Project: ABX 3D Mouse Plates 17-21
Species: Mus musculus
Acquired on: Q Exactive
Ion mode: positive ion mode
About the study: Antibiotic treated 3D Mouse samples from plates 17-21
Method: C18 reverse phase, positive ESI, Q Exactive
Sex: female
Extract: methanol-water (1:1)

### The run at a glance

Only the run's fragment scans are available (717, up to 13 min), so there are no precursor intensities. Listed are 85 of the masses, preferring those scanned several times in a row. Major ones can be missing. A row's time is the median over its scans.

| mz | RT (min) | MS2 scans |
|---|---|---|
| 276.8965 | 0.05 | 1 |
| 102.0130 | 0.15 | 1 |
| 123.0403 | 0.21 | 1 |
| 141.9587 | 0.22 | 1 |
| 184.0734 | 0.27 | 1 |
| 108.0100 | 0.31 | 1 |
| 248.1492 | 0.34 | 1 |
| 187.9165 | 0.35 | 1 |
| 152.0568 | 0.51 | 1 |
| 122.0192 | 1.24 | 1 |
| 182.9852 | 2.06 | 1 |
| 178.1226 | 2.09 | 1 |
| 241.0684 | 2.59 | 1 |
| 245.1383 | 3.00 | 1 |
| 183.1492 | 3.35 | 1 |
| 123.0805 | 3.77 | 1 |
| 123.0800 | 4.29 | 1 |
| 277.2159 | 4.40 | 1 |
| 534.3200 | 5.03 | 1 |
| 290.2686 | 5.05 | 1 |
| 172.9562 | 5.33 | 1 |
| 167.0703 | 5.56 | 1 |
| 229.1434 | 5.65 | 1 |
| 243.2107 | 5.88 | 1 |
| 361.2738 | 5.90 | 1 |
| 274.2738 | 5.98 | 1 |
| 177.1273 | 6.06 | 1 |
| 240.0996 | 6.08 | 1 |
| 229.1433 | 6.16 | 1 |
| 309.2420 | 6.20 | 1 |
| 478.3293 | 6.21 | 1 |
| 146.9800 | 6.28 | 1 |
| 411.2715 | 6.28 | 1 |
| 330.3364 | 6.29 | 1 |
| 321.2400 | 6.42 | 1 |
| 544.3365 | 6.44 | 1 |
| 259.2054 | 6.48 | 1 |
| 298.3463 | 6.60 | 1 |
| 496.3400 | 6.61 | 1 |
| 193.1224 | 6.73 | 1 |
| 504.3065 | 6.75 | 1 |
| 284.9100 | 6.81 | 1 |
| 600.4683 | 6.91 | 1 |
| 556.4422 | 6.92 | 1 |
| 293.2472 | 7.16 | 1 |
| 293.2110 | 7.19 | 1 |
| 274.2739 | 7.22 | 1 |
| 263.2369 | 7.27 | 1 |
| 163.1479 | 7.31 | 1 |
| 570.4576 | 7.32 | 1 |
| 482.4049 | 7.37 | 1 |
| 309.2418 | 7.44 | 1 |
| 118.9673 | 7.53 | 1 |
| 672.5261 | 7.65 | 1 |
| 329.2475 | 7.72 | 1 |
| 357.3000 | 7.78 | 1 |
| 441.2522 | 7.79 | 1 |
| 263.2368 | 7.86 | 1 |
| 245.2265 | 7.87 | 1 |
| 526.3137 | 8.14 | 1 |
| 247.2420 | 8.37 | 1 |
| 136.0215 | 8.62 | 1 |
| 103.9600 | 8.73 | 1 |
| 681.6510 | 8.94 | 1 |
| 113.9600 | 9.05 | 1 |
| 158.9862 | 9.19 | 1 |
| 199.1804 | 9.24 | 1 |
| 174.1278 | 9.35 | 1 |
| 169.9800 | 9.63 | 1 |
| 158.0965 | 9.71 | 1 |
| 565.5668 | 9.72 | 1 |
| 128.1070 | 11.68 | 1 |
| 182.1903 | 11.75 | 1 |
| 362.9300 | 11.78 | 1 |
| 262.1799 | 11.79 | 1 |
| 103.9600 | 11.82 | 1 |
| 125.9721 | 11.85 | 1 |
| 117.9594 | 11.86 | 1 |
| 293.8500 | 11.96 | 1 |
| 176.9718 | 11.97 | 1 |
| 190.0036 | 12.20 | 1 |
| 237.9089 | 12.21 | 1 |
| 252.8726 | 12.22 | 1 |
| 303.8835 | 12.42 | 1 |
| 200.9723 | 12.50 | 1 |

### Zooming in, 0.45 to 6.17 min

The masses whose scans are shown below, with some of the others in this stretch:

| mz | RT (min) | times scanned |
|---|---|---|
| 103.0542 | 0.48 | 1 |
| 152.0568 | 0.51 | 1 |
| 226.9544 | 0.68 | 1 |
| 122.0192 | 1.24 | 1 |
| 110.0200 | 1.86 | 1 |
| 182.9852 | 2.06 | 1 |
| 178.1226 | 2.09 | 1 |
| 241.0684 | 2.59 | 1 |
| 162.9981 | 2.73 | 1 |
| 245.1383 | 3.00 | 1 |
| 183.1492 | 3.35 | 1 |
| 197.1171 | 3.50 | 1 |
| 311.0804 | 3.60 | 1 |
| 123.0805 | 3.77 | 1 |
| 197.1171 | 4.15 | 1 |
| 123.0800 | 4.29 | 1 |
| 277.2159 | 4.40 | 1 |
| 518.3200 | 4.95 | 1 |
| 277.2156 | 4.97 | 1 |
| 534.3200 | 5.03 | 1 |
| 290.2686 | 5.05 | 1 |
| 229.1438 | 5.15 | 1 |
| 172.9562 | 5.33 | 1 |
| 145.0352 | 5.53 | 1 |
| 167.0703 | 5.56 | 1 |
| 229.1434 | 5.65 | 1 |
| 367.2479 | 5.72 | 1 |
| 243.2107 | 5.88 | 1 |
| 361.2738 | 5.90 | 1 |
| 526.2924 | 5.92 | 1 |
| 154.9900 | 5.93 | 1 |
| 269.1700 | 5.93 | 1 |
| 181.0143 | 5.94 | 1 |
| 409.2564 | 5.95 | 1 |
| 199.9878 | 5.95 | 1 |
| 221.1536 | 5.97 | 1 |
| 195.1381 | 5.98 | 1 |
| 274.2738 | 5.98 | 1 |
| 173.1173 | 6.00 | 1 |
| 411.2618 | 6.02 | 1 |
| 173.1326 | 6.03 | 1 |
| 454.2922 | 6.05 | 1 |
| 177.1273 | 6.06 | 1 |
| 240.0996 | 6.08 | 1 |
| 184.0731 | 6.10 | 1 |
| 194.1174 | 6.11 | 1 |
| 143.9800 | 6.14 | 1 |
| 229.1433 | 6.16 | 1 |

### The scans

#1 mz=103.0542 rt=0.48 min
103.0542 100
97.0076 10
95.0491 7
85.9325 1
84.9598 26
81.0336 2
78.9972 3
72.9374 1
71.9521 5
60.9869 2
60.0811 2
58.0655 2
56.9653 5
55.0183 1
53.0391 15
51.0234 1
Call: Composition C8H7+; not identified further. Another ion of the same compound would help confirm this.

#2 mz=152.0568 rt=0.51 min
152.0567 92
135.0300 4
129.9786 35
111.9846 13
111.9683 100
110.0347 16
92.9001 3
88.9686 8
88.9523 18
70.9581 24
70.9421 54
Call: Likely inorganic or metal-containing ion.

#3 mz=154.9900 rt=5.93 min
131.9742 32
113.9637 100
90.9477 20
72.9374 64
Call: Likely inorganic or metal-containing ion.

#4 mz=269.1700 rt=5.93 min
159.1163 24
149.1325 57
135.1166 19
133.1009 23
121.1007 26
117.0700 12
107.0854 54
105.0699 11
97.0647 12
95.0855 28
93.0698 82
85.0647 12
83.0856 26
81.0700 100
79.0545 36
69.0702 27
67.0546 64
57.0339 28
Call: Low-mass fragments fit 149.1325 C11H17+, 107.0854 C8H11+, 105.0699 C8H9+, 97.0647 C6H9O+, 95.0855 C7H11+, 93.0698 C7H9+, 85.0647 C5H9O+, 83.0856 C6H11+, 81.0700 C6H9+, 79.0545 C6H7+, 69.0702 C5H9+, 67.0546 C5H7+, 57.0339 C3H5O+.

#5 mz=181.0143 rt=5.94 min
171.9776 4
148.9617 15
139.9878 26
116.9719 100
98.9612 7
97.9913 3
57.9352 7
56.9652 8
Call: Likely inorganic or metal-containing ion.

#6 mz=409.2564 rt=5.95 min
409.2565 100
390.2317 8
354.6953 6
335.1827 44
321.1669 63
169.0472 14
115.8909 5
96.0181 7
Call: Ion formula probably C21H38NaO6+. This scan alone may not settle the call.
Fragment ions: 169.0472 = C6H10NaO4+; 321.1669 = C16H26NaO5+ loss of C5H12O; 335.1827 = C17H28NaO5+ loss of C4H10O; 409.2565 = C21H38NaO6+ (precursor)

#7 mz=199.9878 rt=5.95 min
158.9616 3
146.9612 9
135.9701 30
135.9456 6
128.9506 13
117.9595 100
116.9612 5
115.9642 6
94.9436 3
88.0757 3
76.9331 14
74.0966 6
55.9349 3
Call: Likely inorganic or metal-containing ion.

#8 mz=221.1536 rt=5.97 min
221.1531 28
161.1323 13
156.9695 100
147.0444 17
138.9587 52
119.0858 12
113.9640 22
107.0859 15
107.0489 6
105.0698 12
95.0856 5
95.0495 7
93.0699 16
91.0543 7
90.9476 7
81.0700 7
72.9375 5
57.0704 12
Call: Ion formula probably C14H21O2+. Much of the strong signal is not assigned to this ion.

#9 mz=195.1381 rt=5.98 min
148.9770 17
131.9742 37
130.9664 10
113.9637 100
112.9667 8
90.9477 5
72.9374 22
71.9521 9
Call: Ion C12H19O2+, likely [M+H]+ of C12H18O2; structure open. Much of the strong signal is not assigned to this ion.

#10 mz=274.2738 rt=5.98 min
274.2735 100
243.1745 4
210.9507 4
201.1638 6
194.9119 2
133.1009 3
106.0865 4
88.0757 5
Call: Ion formula probably C16H36NO2+.

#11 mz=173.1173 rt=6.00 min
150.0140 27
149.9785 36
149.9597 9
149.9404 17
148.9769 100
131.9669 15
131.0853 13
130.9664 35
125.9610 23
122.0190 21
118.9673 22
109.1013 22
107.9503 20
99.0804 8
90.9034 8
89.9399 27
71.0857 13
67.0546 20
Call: Ion formula probably C9H17O3+. This scan alone may not settle the call. Much of the strong signal is not assigned to this ion.

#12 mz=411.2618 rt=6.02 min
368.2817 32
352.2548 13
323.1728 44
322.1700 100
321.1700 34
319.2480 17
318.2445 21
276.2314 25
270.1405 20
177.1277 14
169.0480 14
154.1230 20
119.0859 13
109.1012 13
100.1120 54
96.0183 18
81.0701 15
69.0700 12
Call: Low-mass fragments fit 154.1230 C9H16NO+, 119.0859 C9H11+, 109.1012 C8H13+, 100.1120 C6H14N+, 81.0701 C6H9+, 69.0700 C5H9+.

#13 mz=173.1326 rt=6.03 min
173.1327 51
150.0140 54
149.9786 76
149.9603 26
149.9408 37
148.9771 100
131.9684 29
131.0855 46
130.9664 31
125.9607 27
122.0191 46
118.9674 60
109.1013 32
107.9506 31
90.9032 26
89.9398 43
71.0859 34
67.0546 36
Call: Composition C13H17+; not identified further. This scan alone may not settle the call. Much of the strong signal is not assigned to this ion.

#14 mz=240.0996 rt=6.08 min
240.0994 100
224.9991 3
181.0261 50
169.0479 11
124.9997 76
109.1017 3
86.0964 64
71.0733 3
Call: [M]+ of C8H19NO5P; a weak lead is C[N+](C)(C)CCOP(=O)(O)OCCC=O or something close to it. Likely class: Organic phosphoric acids and derivatives.
Fragment ions: 86.0964 = C5H12N+; 109.1017 = C8H13+; 124.9997 = C2H6O4P+; 181.0261 = C5H10O5P+ loss of C3H9N; 240.0994 = C8H19NO5P+ (precursor)

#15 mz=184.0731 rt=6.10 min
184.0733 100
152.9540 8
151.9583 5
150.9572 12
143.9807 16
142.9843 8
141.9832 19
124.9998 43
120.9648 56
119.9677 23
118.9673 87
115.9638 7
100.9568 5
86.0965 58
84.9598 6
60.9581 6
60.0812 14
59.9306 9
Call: Composition C5H15NO4P+; not identified further.

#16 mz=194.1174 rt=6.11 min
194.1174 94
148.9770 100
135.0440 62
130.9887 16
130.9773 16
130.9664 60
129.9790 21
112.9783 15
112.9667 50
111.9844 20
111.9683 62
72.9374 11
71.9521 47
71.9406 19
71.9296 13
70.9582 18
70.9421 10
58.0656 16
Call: Composition C11H16NO2+; not identified further. Much of the strong signal is not assigned to this ion.

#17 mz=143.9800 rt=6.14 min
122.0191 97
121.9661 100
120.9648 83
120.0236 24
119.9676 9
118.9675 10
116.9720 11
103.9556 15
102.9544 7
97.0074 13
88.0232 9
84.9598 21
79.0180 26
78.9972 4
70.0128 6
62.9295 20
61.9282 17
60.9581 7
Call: Likely inorganic or metal-containing ion.

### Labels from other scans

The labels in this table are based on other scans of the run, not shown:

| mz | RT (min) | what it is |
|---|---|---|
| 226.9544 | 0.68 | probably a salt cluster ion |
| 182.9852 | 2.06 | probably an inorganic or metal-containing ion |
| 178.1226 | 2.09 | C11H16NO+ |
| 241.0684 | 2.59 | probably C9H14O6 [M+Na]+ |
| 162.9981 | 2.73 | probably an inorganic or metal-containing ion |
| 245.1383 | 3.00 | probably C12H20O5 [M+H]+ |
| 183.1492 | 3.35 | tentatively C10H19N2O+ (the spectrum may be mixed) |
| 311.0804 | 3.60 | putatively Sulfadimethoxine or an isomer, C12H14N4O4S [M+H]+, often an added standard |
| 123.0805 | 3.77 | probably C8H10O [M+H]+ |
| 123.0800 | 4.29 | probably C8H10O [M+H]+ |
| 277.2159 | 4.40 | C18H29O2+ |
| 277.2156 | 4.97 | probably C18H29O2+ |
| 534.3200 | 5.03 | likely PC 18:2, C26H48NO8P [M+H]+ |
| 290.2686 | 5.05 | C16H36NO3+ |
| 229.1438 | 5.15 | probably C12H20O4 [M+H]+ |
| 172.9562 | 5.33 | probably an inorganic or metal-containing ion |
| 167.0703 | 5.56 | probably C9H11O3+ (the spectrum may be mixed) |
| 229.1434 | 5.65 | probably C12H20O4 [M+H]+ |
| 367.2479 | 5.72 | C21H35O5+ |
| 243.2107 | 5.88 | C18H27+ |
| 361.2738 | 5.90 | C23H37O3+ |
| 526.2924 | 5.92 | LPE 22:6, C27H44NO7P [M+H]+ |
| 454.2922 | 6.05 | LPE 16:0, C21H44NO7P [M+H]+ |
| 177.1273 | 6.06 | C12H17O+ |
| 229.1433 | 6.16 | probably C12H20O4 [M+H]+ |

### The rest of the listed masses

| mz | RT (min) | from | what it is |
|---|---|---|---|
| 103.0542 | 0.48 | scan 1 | probably C8H7+ |
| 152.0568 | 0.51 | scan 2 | probably an inorganic or metal-containing ion |
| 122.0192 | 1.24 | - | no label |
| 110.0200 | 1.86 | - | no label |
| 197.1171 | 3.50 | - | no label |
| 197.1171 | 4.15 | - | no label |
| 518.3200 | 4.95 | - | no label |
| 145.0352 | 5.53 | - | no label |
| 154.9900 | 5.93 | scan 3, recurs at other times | probably an inorganic or metal-containing ion (perhaps background, or a peak's tail) |
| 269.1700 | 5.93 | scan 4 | no label |
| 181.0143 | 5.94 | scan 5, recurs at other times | probably an inorganic or metal-containing ion (perhaps background, or a peak's tail) |
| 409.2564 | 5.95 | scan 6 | tentatively C21H38NaO6+ |
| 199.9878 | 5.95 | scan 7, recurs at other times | probably an inorganic or metal-containing ion (perhaps background, or a peak's tail) |
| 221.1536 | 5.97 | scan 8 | tentatively C14H21O2+ (the spectrum may be mixed) |
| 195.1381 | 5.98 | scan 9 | probably C12H18O2 [M+H]+ (the spectrum may be mixed) |
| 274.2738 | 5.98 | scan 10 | tentatively C16H36NO2+ |
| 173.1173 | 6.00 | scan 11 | tentatively C9H17O3+ (the spectrum may be mixed) |
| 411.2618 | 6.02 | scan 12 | no label |
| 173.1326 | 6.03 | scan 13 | probably C13H17+ (the spectrum may be mixed) |
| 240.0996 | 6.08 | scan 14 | tentatively C[N+](C)(C)CCOP(=O)(O)OCCC=O or an isomer, C8H19NO5P [M]+ |
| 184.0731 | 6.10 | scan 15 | probably C5H15NO4P+ |
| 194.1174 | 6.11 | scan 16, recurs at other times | probably C11H16NO2+ (the spectrum may be mixed) (perhaps background, or a peak's tail) |
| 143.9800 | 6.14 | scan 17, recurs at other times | probably an inorganic or metal-containing ion (perhaps background, or a peak's tail) |